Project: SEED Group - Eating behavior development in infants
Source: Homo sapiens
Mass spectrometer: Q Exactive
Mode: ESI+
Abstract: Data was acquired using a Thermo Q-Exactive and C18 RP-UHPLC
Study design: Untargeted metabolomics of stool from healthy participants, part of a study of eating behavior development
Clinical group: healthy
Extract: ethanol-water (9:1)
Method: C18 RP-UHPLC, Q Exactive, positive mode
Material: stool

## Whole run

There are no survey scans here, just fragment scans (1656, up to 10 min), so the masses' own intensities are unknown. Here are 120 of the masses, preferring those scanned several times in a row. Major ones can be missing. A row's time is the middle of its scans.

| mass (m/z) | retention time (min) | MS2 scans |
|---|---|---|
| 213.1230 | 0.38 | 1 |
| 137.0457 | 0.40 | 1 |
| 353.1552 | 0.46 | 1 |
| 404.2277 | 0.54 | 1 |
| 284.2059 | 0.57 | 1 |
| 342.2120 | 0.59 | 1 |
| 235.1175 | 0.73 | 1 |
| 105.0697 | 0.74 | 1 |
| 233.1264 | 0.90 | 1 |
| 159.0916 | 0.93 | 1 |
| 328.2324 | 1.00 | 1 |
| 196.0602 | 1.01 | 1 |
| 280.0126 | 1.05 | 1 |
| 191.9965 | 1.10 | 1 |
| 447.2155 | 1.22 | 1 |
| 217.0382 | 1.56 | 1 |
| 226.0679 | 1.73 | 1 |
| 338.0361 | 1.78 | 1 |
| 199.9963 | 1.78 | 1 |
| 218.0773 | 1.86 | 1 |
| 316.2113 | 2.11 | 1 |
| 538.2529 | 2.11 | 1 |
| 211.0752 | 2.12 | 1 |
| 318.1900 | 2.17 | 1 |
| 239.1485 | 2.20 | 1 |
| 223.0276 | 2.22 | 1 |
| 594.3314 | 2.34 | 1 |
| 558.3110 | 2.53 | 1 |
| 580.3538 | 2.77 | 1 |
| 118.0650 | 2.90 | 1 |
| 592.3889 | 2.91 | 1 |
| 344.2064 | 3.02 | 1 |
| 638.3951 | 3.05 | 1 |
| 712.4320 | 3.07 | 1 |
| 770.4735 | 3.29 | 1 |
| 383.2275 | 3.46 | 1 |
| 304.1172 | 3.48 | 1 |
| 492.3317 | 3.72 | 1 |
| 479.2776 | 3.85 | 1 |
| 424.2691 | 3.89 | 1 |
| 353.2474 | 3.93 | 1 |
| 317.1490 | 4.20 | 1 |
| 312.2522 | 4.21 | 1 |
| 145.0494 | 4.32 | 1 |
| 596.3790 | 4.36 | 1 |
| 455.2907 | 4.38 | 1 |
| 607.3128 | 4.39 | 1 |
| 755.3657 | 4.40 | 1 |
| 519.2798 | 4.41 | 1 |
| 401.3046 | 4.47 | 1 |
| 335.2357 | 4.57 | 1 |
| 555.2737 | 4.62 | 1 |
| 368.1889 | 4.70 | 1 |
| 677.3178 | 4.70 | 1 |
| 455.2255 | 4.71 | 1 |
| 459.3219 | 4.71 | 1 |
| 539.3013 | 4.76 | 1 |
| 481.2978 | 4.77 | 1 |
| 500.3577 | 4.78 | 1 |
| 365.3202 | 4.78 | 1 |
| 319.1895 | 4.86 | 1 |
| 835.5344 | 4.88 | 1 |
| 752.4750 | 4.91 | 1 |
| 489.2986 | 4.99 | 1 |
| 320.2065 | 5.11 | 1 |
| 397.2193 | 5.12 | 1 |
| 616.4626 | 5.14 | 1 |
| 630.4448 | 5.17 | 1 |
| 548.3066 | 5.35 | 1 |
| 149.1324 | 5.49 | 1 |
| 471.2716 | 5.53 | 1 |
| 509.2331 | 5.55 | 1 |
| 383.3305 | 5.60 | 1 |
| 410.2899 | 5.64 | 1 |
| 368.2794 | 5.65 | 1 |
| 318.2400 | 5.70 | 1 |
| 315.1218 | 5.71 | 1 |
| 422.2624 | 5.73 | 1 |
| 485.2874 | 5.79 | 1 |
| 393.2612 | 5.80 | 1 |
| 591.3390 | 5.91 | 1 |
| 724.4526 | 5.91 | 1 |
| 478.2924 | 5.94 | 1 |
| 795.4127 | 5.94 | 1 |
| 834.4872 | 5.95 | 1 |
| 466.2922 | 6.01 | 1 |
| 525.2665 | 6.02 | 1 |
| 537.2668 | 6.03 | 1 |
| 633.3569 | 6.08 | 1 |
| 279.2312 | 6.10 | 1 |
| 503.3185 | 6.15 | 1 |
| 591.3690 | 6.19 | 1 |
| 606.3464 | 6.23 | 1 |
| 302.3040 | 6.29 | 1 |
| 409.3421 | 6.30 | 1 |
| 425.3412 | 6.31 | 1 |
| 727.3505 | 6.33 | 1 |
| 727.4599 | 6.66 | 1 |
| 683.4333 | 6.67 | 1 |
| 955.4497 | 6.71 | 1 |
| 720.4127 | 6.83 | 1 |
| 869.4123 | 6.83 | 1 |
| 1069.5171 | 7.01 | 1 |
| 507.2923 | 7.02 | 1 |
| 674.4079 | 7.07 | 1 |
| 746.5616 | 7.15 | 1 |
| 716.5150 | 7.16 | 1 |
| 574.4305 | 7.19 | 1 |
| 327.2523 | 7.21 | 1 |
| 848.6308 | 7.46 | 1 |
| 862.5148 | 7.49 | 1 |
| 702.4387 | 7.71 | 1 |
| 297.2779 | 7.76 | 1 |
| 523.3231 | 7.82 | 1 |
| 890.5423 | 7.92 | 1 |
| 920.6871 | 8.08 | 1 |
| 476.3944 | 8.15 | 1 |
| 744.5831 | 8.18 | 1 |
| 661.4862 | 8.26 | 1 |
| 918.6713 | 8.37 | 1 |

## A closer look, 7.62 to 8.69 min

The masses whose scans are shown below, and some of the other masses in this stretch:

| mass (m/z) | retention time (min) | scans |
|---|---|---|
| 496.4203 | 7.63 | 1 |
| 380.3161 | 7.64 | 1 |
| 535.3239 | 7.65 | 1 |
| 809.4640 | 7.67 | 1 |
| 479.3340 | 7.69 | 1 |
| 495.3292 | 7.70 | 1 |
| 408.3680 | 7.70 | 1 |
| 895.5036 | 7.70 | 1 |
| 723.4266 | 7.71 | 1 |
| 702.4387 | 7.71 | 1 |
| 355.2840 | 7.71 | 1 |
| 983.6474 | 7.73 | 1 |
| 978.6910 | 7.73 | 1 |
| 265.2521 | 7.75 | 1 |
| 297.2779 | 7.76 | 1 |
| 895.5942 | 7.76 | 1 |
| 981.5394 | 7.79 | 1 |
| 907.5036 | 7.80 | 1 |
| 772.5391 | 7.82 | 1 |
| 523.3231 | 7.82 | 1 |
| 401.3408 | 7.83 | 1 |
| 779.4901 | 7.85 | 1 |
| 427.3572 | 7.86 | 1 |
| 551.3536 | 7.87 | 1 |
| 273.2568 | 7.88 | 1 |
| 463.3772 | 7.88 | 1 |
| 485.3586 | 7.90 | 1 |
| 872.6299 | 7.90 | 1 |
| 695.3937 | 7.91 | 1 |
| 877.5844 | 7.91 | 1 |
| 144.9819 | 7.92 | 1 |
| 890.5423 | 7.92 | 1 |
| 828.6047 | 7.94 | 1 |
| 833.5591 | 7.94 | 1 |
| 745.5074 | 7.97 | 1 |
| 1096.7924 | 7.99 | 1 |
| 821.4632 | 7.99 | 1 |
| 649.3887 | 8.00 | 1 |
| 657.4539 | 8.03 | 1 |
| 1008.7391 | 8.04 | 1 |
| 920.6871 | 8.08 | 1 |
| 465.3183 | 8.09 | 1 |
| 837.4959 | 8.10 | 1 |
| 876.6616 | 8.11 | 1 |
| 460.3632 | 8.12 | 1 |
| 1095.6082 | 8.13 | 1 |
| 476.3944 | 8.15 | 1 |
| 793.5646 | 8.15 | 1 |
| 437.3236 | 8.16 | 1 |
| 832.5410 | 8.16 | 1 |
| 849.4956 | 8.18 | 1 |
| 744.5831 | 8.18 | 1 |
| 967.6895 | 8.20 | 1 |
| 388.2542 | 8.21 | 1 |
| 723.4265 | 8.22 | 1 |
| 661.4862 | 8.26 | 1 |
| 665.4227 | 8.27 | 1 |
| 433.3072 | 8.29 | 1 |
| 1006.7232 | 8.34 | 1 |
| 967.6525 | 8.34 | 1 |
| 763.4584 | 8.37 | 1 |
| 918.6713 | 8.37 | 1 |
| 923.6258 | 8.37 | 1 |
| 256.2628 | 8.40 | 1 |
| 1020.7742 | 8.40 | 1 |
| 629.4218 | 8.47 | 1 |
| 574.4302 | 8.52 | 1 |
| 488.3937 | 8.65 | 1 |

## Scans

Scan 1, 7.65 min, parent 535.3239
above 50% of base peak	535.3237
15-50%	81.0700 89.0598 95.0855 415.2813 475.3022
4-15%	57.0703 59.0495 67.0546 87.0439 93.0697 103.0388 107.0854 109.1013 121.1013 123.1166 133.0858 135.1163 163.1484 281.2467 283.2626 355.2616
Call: Likely formula C28H48O8 ([M+Na]+, ion C28H48NaO8+).
Peak assignments:
  535.3237 = C28H48NaO8+ precursor
  475.3022 = C26H44NaO6+ (loss of C2H4O2)
  415.2813 = C24H40NaO4+
  355.2616 = C22H36NaO2+
  283.2626 = C18H35O2+
  281.2467 = C18H33O2+
  163.1484 = C12H19+
  135.1163 = C10H15+
  123.1166 = C9H15+
  121.1013 = C9H13+
  109.1013 = C8H13+
  107.0854 = C8H11+
  103.0388 = C4H7O3+
  95.0855 = C7H11+
  93.0697 = C7H9+
  87.0439 = C4H7O2+
  81.0700 = C6H9+
  67.0546 = C5H7+
  59.0495 = C3H7O+
  57.0703 = C4H9+

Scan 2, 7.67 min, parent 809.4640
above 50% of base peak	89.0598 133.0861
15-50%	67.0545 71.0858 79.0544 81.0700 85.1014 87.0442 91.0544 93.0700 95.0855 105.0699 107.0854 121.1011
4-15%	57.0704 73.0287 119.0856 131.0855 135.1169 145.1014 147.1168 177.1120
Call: By mass alone: 147.1168 C11H15+, 145.1014 C11H13+, 135.1169 C10H15+, 131.0855 C10H11+, 121.1011 C9H13+, 119.0856 C9H11+, 107.0854 C8H11+, 105.0699 C8H9+, 95.0855 C7H11+, 93.0700 C7H9+, 91.0544 C7H7+, 89.0598 C4H9O2+, 87.0442 C4H7O2+, 85.1014 C6H13+, 81.0700 C6H9+, 79.0544 C6H7+, 73.0287 C3H5O2+, 71.0858 C5H11+, 67.0545 C5H7+, 57.0704 C4H9+. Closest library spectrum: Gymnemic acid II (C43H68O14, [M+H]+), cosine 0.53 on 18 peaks; too weak to name it.

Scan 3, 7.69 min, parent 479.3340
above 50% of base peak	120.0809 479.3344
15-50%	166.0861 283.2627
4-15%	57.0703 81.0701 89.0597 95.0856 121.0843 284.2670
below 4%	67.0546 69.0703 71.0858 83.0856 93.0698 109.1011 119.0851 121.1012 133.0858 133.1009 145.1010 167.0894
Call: By mass alone: 120.0809 C8H10N+, 95.0856 C7H11+, 89.0597 C4H9O2+, 81.0701 C6H9+, 71.0858 C5H11+, 67.0546 C5H7+, 57.0703 C4H9+.

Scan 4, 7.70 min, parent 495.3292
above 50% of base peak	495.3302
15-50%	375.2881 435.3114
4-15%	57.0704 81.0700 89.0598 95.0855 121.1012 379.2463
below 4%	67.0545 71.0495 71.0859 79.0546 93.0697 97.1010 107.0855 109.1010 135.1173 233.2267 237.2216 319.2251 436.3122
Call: Likely formula C26H48O7 ([M+Na]+, ion C26H48NaO7+).
Peak assignments:
  495.3302 = C26H48NaO7+ precursor
  435.3114 = C26H43O5+
  379.2463 = C20H36NaO5+
  319.2251 = C18H32NaO3+
  237.2216 = C16H29O+
  233.2267 = C17H29+
  135.1173 = C10H15+
  121.1012 = C9H13+
  109.1010 = C8H13+
  107.0855 = C8H11+
  97.1010 = C7H13+
  95.0855 = C7H11+
  93.0697 = C7H9+
  81.0700 = C6H9+
  79.0546 = C6H7+
  71.0859 = C5H11+
  71.0495 = C4H7O+
  67.0545 = C5H7+
  57.0704 = C4H9+

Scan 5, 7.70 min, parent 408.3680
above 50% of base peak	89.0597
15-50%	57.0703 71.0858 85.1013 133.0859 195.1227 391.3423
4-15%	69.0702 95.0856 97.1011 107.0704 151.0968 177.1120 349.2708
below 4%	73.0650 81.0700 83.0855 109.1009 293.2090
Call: [M+NH4]+ of C22H46O5; a weak lead is 2-[2-[2-(2-tetradecoxyethoxy)ethoxy]ethoxy]ethanol, CCCCCCCCCCCCCCOCCOCCOCCOCCO or something close to it. Likely class: Organooxygen compounds.
Peak assignments:
  391.3423 = C22H47O5+ (loss of NH3)
  195.1227 = C8H19O5+
  151.0968 = C6H15O4+
  107.0704 = C4H11O3+
  97.1011 = C7H13+
  95.0856 = C7H11+
  85.1013 = C6H13+
  71.0858 = C5H11+
  69.0702 = C5H9+
  57.0703 = C4H9+

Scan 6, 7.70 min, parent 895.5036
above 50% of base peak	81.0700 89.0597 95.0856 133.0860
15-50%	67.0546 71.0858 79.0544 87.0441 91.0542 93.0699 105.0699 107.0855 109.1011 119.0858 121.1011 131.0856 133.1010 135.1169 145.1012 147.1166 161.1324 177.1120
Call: By mass alone: 161.1324 C12H17+, 147.1166 C11H15+, 145.1012 C11H13+, 135.1169 C10H15+, 131.0856 C10H11+, 121.1011 C9H13+, 119.0858 C9H11+, 109.1011 C8H13+, 107.0855 C8H11+, 105.0699 C8H9+, 95.0856 C7H11+, 93.0699 C7H9+, 91.0542 C7H7+, 89.0597 C4H9O2+, 87.0441 C4H7O2+, 81.0700 C6H9+, 79.0544 C6H7+, 71.0858 C5H11+, 67.0546 C5H7+.

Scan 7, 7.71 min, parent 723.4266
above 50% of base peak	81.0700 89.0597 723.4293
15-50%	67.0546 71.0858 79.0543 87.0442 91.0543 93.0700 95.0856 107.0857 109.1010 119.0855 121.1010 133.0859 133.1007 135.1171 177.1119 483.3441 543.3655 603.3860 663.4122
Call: Neutral losses: C6H12O6 to 543.3655. By mass alone: 135.1171 C10H15+, 121.1010 C9H13+, 119.0855 C9H11+, 109.1010 C8H13+, 107.0857 C8H11+, 95.0856 C7H11+, 93.0700 C7H9+, 91.0543 C7H7+, 89.0597 C4H9O2+, 87.0442 C4H7O2+, 81.0700 C6H9+, 79.0543 C6H7+, 71.0858 C5H11+, 67.0546 C5H7+. Formula candidates: C34H63N2O14+, score 0.26.

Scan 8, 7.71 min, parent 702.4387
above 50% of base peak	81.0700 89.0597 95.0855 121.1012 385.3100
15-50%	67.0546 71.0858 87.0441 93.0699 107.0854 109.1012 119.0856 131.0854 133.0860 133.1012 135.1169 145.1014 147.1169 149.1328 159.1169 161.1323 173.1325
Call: By mass alone: 173.1325 C13H17+, 161.1323 C12H17+, 159.1169 C12H15+, 149.1328 C11H17+, 147.1169 C11H15+, 145.1014 C11H13+, 135.1169 C10H15+, 131.0854 C10H11+, 121.1012 C9H13+, 119.0856 C9H11+, 109.1012 C8H13+, 107.0854 C8H11+, 95.0855 C7H11+, 93.0699 C7H9+, 89.0597 C4H9O2+, 87.0441 C4H7O2+, 81.0700 C6H9+, 71.0858 C5H11+, 67.0546 C5H7+. Formula candidates: C36H64NO12+, score 0.15.

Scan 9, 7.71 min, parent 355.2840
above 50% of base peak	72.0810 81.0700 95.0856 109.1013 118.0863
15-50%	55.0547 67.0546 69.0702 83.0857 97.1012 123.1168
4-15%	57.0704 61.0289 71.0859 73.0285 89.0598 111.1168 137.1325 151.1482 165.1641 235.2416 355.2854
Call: Tentative composition C21H39O4+. A better scan would help confirm this.
Peak assignments:
  355.2854 = C21H39O4+ precursor
  235.2416 = C17H31+
  165.1641 = C12H21+
  151.1482 = C11H19+
  137.1325 = C10H17+
  123.1168 = C9H15+
  111.1168 = C8H15+
  109.1013 = C8H13+
  97.1012 = C7H13+
  95.0856 = C7H11+
  83.0857 = C6H11+
  81.0700 = C6H9+
  73.0285 = C3H5O2+
  71.0859 = C5H11+
  69.0702 = C5H9+
  67.0546 = C5H7+
  61.0289 = C2H5O2+
  57.0704 = C4H9+
  55.0547 = C4H7+

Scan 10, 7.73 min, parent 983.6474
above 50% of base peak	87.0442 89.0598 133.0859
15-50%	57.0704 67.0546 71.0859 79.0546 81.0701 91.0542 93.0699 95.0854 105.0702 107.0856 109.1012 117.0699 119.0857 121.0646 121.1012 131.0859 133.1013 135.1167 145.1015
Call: Tentative composition C48H96NaO18+. This ion alone may not settle the call.
Peak assignments:
  145.1015 = C11H13+
  135.1167 = C10H15+
  131.0859 = C10H11+
  121.1012 = C9H13+
  121.0646 = C8H9O+
  119.0857 = C9H11+
  117.0699 = C9H9+
  109.1012 = C8H13+
  107.0856 = C8H11+
  105.0702 = C8H9+
  95.0854 = C7H11+
  93.0699 = C7H9+
  91.0542 = C7H7+
  89.0598 = C4H9O2+
  87.0442 = C4H7O2+
  81.0701 = C6H9+
  79.0546 = C6H7+
  71.0859 = C5H11+
  67.0546 = C5H7+
  57.0704 = C4H9+

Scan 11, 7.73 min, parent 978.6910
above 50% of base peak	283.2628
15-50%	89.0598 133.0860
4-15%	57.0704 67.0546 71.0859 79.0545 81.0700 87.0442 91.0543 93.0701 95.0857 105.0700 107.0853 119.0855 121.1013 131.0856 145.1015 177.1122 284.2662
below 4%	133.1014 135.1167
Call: Likely formula C48H96O18 ([M+NH4]+, ion C48H100NO18+).
Structure candidates for C48H96O18 [M+NH4]+, most likely first:
  CCCCCCCCCCCCCCCC(=O)OCCOCCOCCOCCOCCOCCOCCOCCOCCOCCOCCOCCOCCOCCOCCOCCO (in silico) (21%)
  other (79%)
Peak assignments:
  283.2628 = C18H35O2+
  177.1122 = C8H17O4+
  145.1015 = C11H13+
  131.0856 = C10H11+
  121.1013 = C9H13+
  119.0855 = C9H11+
  107.0853 = C8H11+
  105.0700 = C8H9+
  95.0857 = C7H11+
  93.0701 = C7H9+
  91.0543 = C7H7+
  89.0598 = C4H9O2+
  87.0442 = C4H7O2+
  81.0700 = C6H9+
  79.0545 = C6H7+
  71.0859 = C5H11+
  67.0546 = C5H7+
  57.0704 = C4H9+

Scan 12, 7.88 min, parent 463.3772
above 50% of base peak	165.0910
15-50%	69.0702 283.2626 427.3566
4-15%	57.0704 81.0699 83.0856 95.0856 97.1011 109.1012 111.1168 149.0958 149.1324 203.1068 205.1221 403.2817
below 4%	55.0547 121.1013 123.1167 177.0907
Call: [M+H]+ of C29H50O4; a weak lead is Cc1c(C)c2c(c(C)c1O)CCC(C)(CCCC(C)CCCC(C)(O)CCCC(C)(C)O)O2 or something close to it. Likely class: Prenol lipids.
Structure candidates for C29H50O4 [M+H]+, most likely first:
  Cc1c(C)c2c(c(C)c1O)CCC(C)(CCCC(C)CCCC(C)(O)CCCC(C)(C)O)O2 (15%)
  Cc1c(C)c2c(c(C)c1O)CCC(C)(CCCC(C)CC(O)CC(C)CCCC(C)(C)O)O2 (5%)
  other (80%)
Peak assignments:
  427.3566 = C29H47O2+ (loss of 2 H2O)
  283.2626 = C18H35O2+
  205.1221 = C13H17O2+
  203.1068 = C13H15O2+
  165.0910 = C10H13O2+
  149.1324 = C11H17+
  149.0958 = C10H13O+
  111.1168 = C8H15+
  109.1012 = C8H13+
  97.1011 = C7H13+
  95.0856 = C7H11+
  83.0856 = C6H11+
  81.0699 = C6H9+
  69.0702 = C5H9+
  57.0704 = C4H9+

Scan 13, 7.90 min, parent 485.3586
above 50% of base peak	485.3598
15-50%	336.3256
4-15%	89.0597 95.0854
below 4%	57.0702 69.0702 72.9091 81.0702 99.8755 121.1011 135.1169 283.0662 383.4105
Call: Comes out with scan 12, and together they fit one molecule, C29H50O4, as [M+H]+ there and [M+Na]+ here. So this ion is probably C29H50NaO4+.

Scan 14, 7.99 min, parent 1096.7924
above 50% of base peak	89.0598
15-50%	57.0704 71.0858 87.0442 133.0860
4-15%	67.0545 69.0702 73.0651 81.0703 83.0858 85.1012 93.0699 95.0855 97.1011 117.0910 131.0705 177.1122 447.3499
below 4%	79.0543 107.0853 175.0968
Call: [M+NH4]+ of C54H110O20; a weak lead is CCCCCCCCCCCCCCCCOCCOCCOCCOCCOCCOCCOCCOCCOCCOCCOCCOCCOCCOCCOCCOCCOCCOCCOCCO or something close to it.
Structure candidates for C54H110O20 [M+NH4]+, most likely first:
  CCCCCCCCCCCCCCCCOCCOCCOCCOCCOCCOCCOCCOCCOCCOCCOCCOCCOCCOCCOCCOCCOCCOCCOCCO (36%)
  other (64%)
Peak assignments:
  177.1122 = C8H17O4+
  131.0705 = C6H11O3+
  117.0910 = C6H13O2+
  97.1011 = C7H13+
  95.0855 = C7H11+
  93.0699 = C7H9+
  89.0598 = C4H9O2+
  87.0442 = C4H7O2+
  85.1012 = C6H13+
  83.0858 = C6H11+
  81.0703 = C6H9+
  73.0651 = C4H9O+
  71.0858 = C5H11+
  69.0702 = C5H9+
  67.0545 = C5H7+
  57.0704 = C4H9+

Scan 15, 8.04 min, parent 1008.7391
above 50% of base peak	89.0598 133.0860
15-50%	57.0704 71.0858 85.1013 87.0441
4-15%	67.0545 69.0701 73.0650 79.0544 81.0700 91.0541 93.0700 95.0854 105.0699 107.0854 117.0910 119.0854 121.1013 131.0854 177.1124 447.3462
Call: By mass alone: 131.0854 C10H11+, 121.1013 C9H13+, 119.0854 C9H11+, 117.0910 C6H13O2+, 107.0854 C8H11+, 105.0699 C8H9+, 95.0854 C7H11+, 93.0700 C7H9+, 91.0541 C7H7+, 89.0598 C4H9O2+, 87.0441 C4H7O2+, 85.1013 C6H13+, 81.0700 C6H9+, 79.0544 C6H7+, 73.0650 C4H9O+, 71.0858 C5H11+, 69.0701 C5H9+, 67.0545 C5H7+, 57.0704 C4H9+.

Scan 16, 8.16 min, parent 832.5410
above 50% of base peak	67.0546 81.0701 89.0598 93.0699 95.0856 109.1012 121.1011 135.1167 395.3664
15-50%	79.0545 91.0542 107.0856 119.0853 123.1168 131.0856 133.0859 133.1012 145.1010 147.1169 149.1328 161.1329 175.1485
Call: Ion C43H78NO14+; neutral C43H74O14, RDBE 7; structure open.
Peak assignments:
  395.3664 = C29H47+
  175.1485 = C13H19+
  161.1329 = C12H17+
  149.1328 = C11H17+
  147.1169 = C11H15+
  145.1010 = C11H13+
  135.1167 = C10H15+
  131.0856 = C10H11+
  123.1168 = C9H15+
  121.1011 = C9H13+
  119.0853 = C9H11+
  109.1012 = C8H13+
  107.0856 = C8H11+
  95.0856 = C7H11+
  93.0699 = C7H9+
  91.0542 = C7H7+
  89.0598 = C4H9O2+
  81.0701 = C6H9+
  79.0545 = C6H7+
  67.0546 = C5H7+

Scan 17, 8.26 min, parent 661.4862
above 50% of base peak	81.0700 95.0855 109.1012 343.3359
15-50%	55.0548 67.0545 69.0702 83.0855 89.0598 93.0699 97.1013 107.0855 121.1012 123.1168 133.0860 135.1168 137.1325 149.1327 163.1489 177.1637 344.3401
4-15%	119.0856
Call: Likely formula C34H70O10 ([M+Na]+, ion C34H70NaO10+). This ion alone may not settle the call.
Peak assignments:
  343.3359 = C25H43+
  177.1637 = C13H21+
  163.1489 = C12H19+
  149.1327 = C11H17+
  137.1325 = C10H17+
  135.1168 = C10H15+
  123.1168 = C9H15+
  121.1012 = C9H13+
  119.0856 = C9H11+
  109.1012 = C8H13+
  107.0855 = C8H11+
  97.1013 = C7H13+
  95.0855 = C7H11+
  93.0699 = C7H9+
  83.0855 = C6H11+
  81.0700 = C6H9+
  69.0702 = C5H9+
  67.0545 = C5H7+
  55.0548 = C4H7+

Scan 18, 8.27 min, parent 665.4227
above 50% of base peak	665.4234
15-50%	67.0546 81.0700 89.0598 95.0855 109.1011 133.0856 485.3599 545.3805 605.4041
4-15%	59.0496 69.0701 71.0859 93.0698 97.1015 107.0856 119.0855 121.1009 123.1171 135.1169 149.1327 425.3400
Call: Tentative composition C35H62NaO10+.
Peak assignments:
  665.4234 = C35H62NaO10+ precursor
  545.3805 = C31H54NaO6+
  485.3599 = C29H50NaO4+
  425.3400 = C27H46NaO2+
  149.1327 = C11H17+
  135.1169 = C10H15+
  123.1171 = C9H15+
  121.1009 = C9H13+
  119.0855 = C9H11+
  109.1011 = C8H13+
  107.0856 = C8H11+
  97.1015 = C7H13+
  95.0855 = C7H11+
  93.0698 = C7H9+
  81.0700 = C6H9+
  71.0859 = C5H11+
  69.0701 = C5H9+
  67.0546 = C5H7+
  59.0496 = C3H7O+

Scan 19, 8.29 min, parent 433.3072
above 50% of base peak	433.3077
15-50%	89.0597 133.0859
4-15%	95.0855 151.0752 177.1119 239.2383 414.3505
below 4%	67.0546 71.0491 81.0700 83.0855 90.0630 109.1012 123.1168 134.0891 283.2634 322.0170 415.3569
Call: [M+Na]+ of C28H42O2; a weak lead is CC(C)C(C)C=CC(C)C1CCC2C3=C(CCC21C)C1(C)CCC(O)CC1=CC3=O or something close to it. This ion alone may not settle the call.
Peak assignments:
  433.3077 = C28H42NaO2+ precursor
  283.2634 = C18H35O2+
  151.0752 = C9H11O2+
  123.1168 = C9H15+
  109.1012 = C8H13+
  95.0855 = C7H11+
  83.0855 = C6H11+
  81.0700 = C6H9+

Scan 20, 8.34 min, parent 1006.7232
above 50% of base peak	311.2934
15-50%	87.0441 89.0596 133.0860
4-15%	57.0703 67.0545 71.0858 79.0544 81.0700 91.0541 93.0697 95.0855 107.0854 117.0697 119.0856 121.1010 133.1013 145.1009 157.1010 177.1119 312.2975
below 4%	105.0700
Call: Likely formula C50H100O18 ([M+NH4]+, ion C50H104NO18+).
Structure candidates for C50H100O18 [M+NH4]+, most likely first:
  CCCCCCCCCCCCCCCCCC(=O)OCCOCCOCCOCCOCCOCCOCCOCCOCCOCCOCCOCCOCCOCCOCCOCCO (in silico) (16%)
  other (84%)
Peak assignments:
  311.2934 = C20H39O2+
  177.1119 = C8H17O4+
  157.1010 = C12H13+
  145.1009 = C11H13+
  121.1010 = C9H13+
  119.0856 = C9H11+
  117.0697 = C9H9+
  107.0854 = C8H11+
  95.0855 = C7H11+
  93.0697 = C7H9+
  91.0541 = C7H7+
  89.0596 = C4H9O2+
  87.0441 = C4H7O2+
  81.0700 = C6H9+
  79.0544 = C6H7+
  71.0858 = C5H11+
  67.0545 = C5H7+
  57.0703 = C4H9+

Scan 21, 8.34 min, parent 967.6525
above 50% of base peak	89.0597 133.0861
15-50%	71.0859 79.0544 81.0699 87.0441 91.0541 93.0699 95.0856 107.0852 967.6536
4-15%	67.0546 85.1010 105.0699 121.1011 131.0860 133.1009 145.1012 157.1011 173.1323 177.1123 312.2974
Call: Likely formula C48H96O17 ([M+Na]+, ion C48H96NaO17+). This ion alone may not settle the call.
Peak assignments:
  967.6536 = C48H96NaO17+ precursor
  177.1123 = C8H17O4+
  173.1323 = C13H17+
  157.1011 = C12H13+
  145.1012 = C11H13+
  131.0860 = C10H11+
  121.1011 = C9H13+
  107.0852 = C8H11+
  105.0699 = C8H9+
  95.0856 = C7H11+
  93.0699 = C7H9+
  91.0541 = C7H7+
  89.0597 = C4H9O2+
  87.0441 = C4H7O2+
  85.1010 = C6H13+
  81.0699 = C6H9+
  79.0544 = C6H7+
  71.0859 = C5H11+
  67.0546 = C5H7+

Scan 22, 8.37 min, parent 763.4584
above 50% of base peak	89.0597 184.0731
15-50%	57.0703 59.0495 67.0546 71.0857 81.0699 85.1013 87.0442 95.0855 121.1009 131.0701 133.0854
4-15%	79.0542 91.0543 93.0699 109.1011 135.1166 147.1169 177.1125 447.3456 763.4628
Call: By mass alone: 147.1169 C11H15+, 135.1166 C10H15+, 131.0701 C6H11O3+, 121.1009 C9H13+, 109.1011 C8H13+, 95.0855 C7H11+, 93.0699 C7H9+, 91.0543 C7H7+, 89.0597 C4H9O2+, 87.0442 C4H7O2+, 85.1013 C6H13+, 81.0699 C6H9+, 79.0542 C6H7+, 71.0857 C5H11+, 67.0546 C5H7+, 59.0495 C3H7O+, 57.0703 C4H9+.

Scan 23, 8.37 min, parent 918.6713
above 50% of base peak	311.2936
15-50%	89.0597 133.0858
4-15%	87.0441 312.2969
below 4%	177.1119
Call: [M+NH4]+ of C46H92O16; probably CCCCCCCCCCCCCCCCCC(=O)OCCOCCOCCOCCOCCOCCOCCOCCOCCOCCOCCOCCOCCOCCO or a near isomer. Likely class: Fatty Acyls.
Peak assignments:
  311.2936 = C20H39O2+
  89.0597 = C4H9O2+
  87.0441 = C4H7O2+

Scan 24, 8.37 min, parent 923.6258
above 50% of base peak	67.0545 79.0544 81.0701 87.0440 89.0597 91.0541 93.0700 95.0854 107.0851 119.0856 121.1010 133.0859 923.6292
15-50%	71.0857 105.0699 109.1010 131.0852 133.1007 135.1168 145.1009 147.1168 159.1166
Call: Comes out with scan 23, and together they fit one molecule, C46H92O16, as [M+NH4]+ there and [M+Na]+ here. So this ion is probably C46H92NaO16+.
Structure candidates for C46H92O16 [M+Na]+, most likely first:
  CCCCCCCCCCCCCCCCCC(=O)OCCOCCOCCOCCOCCOCCOCCOCCOCCOCCOCCOCCOCCOCCO (29%)
  other (71%)
Peak assignments:
  923.6292 = C46H92NaO16+ precursor
  159.1166 = C12H15+
  147.1168 = C11H15+
  145.1009 = C11H13+
  135.1168 = C10H15+
  131.0852 = C10H11+
  121.1010 = C9H13+
  119.0856 = C9H11+
  109.1010 = C8H13+
  107.0851 = C8H11+
  105.0699 = C8H9+
  95.0854 = C7H11+
  93.0700 = C7H9+
  91.0541 = C7H7+
  89.0597 = C4H9O2+
  87.0440 = C4H7O2+
  81.0701 = C6H9+
  79.0544 = C6H7+
  71.0857 = C5H11+
  67.0545 = C5H7+

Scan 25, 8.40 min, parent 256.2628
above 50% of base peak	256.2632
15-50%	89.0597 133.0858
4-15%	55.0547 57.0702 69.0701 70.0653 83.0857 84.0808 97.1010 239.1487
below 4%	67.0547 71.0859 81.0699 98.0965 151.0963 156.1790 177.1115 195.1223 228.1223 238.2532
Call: Likely formula C16H33NO ([M+H]+, ion C16H34NO+).
Peak assignments:
  256.2632 = C16H34NO+ precursor
  238.2532 = C16H32N+ (loss of H2O)
  98.0965 = C6H12N+
  97.1010 = C7H13+
  84.0808 = C5H10N+
  83.0857 = C6H11+
  81.0699 = C6H9+
  71.0859 = C5H11+
  70.0653 = C4H8N+
  69.0701 = C5H9+
  67.0547 = C5H7+
  57.0702 = C4H9+
  55.0547 = C4H7+

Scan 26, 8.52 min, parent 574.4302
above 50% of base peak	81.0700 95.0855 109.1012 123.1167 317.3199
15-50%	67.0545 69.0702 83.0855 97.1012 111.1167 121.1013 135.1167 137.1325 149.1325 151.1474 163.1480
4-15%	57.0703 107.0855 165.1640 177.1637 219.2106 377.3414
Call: Likely formula C31H56O8 ([M+NH4]+, ion C31H60NO8+).
Peak assignments:
  377.3414 = C25H45O2+
  317.3199 = C23H41+
  219.2106 = C16H27+
  177.1637 = C13H21+
  165.1640 = C12H21+
  163.1480 = C12H19+
  151.1474 = C11H19+
  149.1325 = C11H17+
  137.1325 = C10H17+
  135.1167 = C10H15+
  123.1167 = C9H15+
  121.1013 = C9H13+
  111.1167 = C8H15+
  109.1012 = C8H13+
  107.0855 = C8H11+
  97.1012 = C7H13+
  95.0855 = C7H11+
  83.0855 = C6H11+
  81.0700 = C6H9+
  69.0702 = C5H9+
  67.0545 = C5H7+
  57.0703 = C4H9+

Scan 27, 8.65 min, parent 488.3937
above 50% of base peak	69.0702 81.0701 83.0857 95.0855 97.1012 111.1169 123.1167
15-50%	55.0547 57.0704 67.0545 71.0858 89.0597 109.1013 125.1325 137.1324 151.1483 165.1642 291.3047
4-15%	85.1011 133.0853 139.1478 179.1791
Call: Composition C27H54NO6+; not identified further.
Peak assignments:
  291.3047 = C21H39+
  179.1791 = C13H23+
  165.1642 = C12H21+
  151.1483 = C11H19+
  139.1478 = C10H19+
  137.1324 = C10H17+
  125.1325 = C9H17+
  123.1167 = C9H15+
  111.1169 = C8H15+
  109.1013 = C8H13+
  97.1012 = C7H13+
  95.0855 = C7H11+
  85.1011 = C6H13+
  83.0857 = C6H11+
  81.0701 = C6H9+
  71.0858 = C5H11+
  69.0702 = C5H9+
  67.0545 = C5H7+
  57.0704 = C4H9+
  55.0547 = C4H7+

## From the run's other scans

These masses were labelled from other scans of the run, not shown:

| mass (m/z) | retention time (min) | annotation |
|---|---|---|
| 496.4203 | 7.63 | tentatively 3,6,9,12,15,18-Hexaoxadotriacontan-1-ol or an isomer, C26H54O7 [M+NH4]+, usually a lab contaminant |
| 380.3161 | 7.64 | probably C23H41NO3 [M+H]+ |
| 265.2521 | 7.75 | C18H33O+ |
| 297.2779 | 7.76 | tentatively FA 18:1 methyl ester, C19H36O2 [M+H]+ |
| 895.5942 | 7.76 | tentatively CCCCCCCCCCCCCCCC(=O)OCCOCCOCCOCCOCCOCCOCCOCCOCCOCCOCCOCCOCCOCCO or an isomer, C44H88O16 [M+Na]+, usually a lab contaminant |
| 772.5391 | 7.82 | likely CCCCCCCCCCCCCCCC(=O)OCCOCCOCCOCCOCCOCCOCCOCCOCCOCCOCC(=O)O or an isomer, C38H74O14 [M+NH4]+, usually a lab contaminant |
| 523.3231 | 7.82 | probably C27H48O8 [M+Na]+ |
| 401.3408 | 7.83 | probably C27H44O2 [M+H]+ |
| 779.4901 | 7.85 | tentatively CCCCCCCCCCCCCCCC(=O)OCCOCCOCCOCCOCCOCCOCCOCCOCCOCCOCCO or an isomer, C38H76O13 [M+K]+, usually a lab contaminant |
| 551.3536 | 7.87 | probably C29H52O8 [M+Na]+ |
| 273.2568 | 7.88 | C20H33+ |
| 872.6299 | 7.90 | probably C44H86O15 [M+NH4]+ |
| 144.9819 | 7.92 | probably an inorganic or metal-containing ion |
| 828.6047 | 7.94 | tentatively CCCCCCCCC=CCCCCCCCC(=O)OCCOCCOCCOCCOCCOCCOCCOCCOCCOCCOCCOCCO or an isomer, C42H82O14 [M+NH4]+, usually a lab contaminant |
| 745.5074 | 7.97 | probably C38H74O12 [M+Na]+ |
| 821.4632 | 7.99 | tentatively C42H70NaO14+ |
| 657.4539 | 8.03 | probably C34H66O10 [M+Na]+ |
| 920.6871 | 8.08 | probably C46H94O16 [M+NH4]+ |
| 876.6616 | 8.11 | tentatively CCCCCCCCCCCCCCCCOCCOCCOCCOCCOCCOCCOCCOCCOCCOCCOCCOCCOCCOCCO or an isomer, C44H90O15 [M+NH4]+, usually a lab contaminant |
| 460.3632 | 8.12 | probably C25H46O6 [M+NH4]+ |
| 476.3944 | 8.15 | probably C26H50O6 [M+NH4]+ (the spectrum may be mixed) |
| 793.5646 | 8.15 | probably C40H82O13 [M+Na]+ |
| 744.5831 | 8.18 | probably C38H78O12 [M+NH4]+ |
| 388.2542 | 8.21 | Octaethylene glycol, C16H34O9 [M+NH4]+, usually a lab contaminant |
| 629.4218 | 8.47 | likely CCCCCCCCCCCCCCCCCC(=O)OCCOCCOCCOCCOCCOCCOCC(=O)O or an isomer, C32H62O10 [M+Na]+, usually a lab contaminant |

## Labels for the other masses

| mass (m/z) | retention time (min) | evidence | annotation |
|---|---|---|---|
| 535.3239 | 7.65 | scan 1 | probably C28H48O8 [M+Na]+ |
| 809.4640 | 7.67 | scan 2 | unknown |
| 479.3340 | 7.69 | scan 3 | unknown |
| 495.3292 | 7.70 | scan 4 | probably C26H48O7 [M+Na]+ |
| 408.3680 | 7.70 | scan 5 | tentatively 2-[2-[2-(2-tetradecoxyethoxy)ethoxy]ethoxy]ethanol or an isomer, C22H46O5 [M+NH4]+, usually a lab contaminant |
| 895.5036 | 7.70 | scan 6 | unknown |
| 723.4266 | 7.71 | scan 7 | unknown |
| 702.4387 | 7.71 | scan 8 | unknown |
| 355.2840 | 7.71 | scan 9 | tentatively C21H39O4+ |
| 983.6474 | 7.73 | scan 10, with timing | probably [M+Na]+ of the molecule that gives 978.6910 (C48H96O18) |
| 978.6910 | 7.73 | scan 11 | probably C48H96O18 [M+NH4]+ |
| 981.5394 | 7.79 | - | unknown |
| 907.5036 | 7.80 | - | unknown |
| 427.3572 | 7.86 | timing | probably [M+H-2H2O]+ of the molecule that gives 463.3772 (C29H50O4) |
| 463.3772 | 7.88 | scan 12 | tentatively Cc1c(C)c2c(c(C)c1O)CCC(C)(CCCC(C)CCCC(C)(O)CCCC(C)(C)O)O2 or an isomer, C29H50O4 [M+H]+ |
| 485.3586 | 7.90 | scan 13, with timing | probably [M+Na]+ of the molecule that gives 463.3772 (C29H50O4) |
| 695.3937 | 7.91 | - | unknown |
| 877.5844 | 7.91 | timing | probably [M+Na]+ of the molecule that gives 872.6299 (C44H86O15) |
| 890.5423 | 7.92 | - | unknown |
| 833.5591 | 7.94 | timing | probably [M+Na]+ of the molecule that gives 828.6047 (C42H82O14), usually a lab contaminant |
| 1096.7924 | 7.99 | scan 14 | tentatively CCCCCCCCCCCCCCCCOCCOCCOCCOCCOCCOCCOCCOCCOCCOCCOCCOCCOCCOCCOCCOCCOCCOCCOCCO or an isomer, C54H110O20 [M+NH4]+, usually a lab contaminant |
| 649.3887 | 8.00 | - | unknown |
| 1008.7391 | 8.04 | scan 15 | unknown |
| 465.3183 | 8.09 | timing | probably [M+Na]+ of the molecule that gives 460.3632 (C25H46O6) |
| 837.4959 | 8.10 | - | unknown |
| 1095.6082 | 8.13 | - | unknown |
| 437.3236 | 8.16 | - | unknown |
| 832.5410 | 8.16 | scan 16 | C43H78NO14+ |
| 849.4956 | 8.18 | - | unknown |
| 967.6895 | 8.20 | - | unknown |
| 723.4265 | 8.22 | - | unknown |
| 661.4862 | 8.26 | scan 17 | probably C34H70O10 [M+Na]+ |
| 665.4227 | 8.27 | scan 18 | tentatively C35H62NaO10+ |
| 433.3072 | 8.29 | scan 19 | tentatively CC(C)C(C)C=CC(C)C1CCC2C3=C(CCC21C)C1(C)CCC(O)CC1=CC3=O or an isomer, C28H42O2 [M+Na]+ |
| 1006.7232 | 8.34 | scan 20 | probably C50H100O18 [M+NH4]+ |
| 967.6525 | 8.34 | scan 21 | probably C48H96O17 [M+Na]+ |
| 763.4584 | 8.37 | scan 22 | unknown |
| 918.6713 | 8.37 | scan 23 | likely CCCCCCCCCCCCCCCCCC(=O)OCCOCCOCCOCCOCCOCCOCCOCCOCCOCCOCCOCCOCCOCCO or an isomer, C46H92O16 [M+NH4]+, usually a lab contaminant |
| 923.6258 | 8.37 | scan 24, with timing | probably [M+Na]+ of the molecule that gives 918.6713 (C46H92O16), usually a lab contaminant |
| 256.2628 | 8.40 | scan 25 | probably C16H33NO [M+H]+ |
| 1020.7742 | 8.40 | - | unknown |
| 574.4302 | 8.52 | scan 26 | probably C31H56O8 [M+NH4]+ |
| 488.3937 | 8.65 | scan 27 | C27H54NO6+ |

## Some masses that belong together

- At 7.73 min, 2 masses probably come from one molecule, C48H96O18: 978.6910 [M+NH4]+ and 983.6474 [M+Na]+.
- At 7.88 min, 3 masses probably come from one molecule, tentatively Cc1c(C)c2c(c(C)c1O)CCC(C)(CCCC(C)CCCC(C)(O)CCCC(C)(C)O)O2 or an isomer (C29H50O4): 463.3772 [M+H]+, 485.3586 [M+Na]+ and 427.3572 [M+H-2H2O]+.
- At 7.90 min, 2 masses probably come from one molecule, C44H86O15: 872.6299 [M+NH4]+ and 877.5844 [M+Na]+.
- At 7.94 min, 2 masses probably come from one molecule, tentatively CCCCCCCCC=CCCCCCCCC(=O)OCCOCCOCCOCCOCCOCCOCCOCCOCCOCCOCCOCCO or an isomer (C42H82O14), usually a lab contaminant: 828.6047 [M+NH4]+ and 833.5591 [M+Na]+.
- At 8.12 min, 2 masses probably come from one molecule, C25H46O6: 460.3632 [M+NH4]+ and 465.3183 [M+Na]+.
- At 8.37 min, 2 masses probably come from one molecule, likely CCCCCCCCCCCCCCCCCC(=O)OCCOCCOCCOCCOCCOCCOCCOCCOCCOCCOCCOCCOCCOCCO or an isomer (C46H92O16), usually a lab contaminant: 918.6713 [M+NH4]+ and 923.6258 [M+Na]+.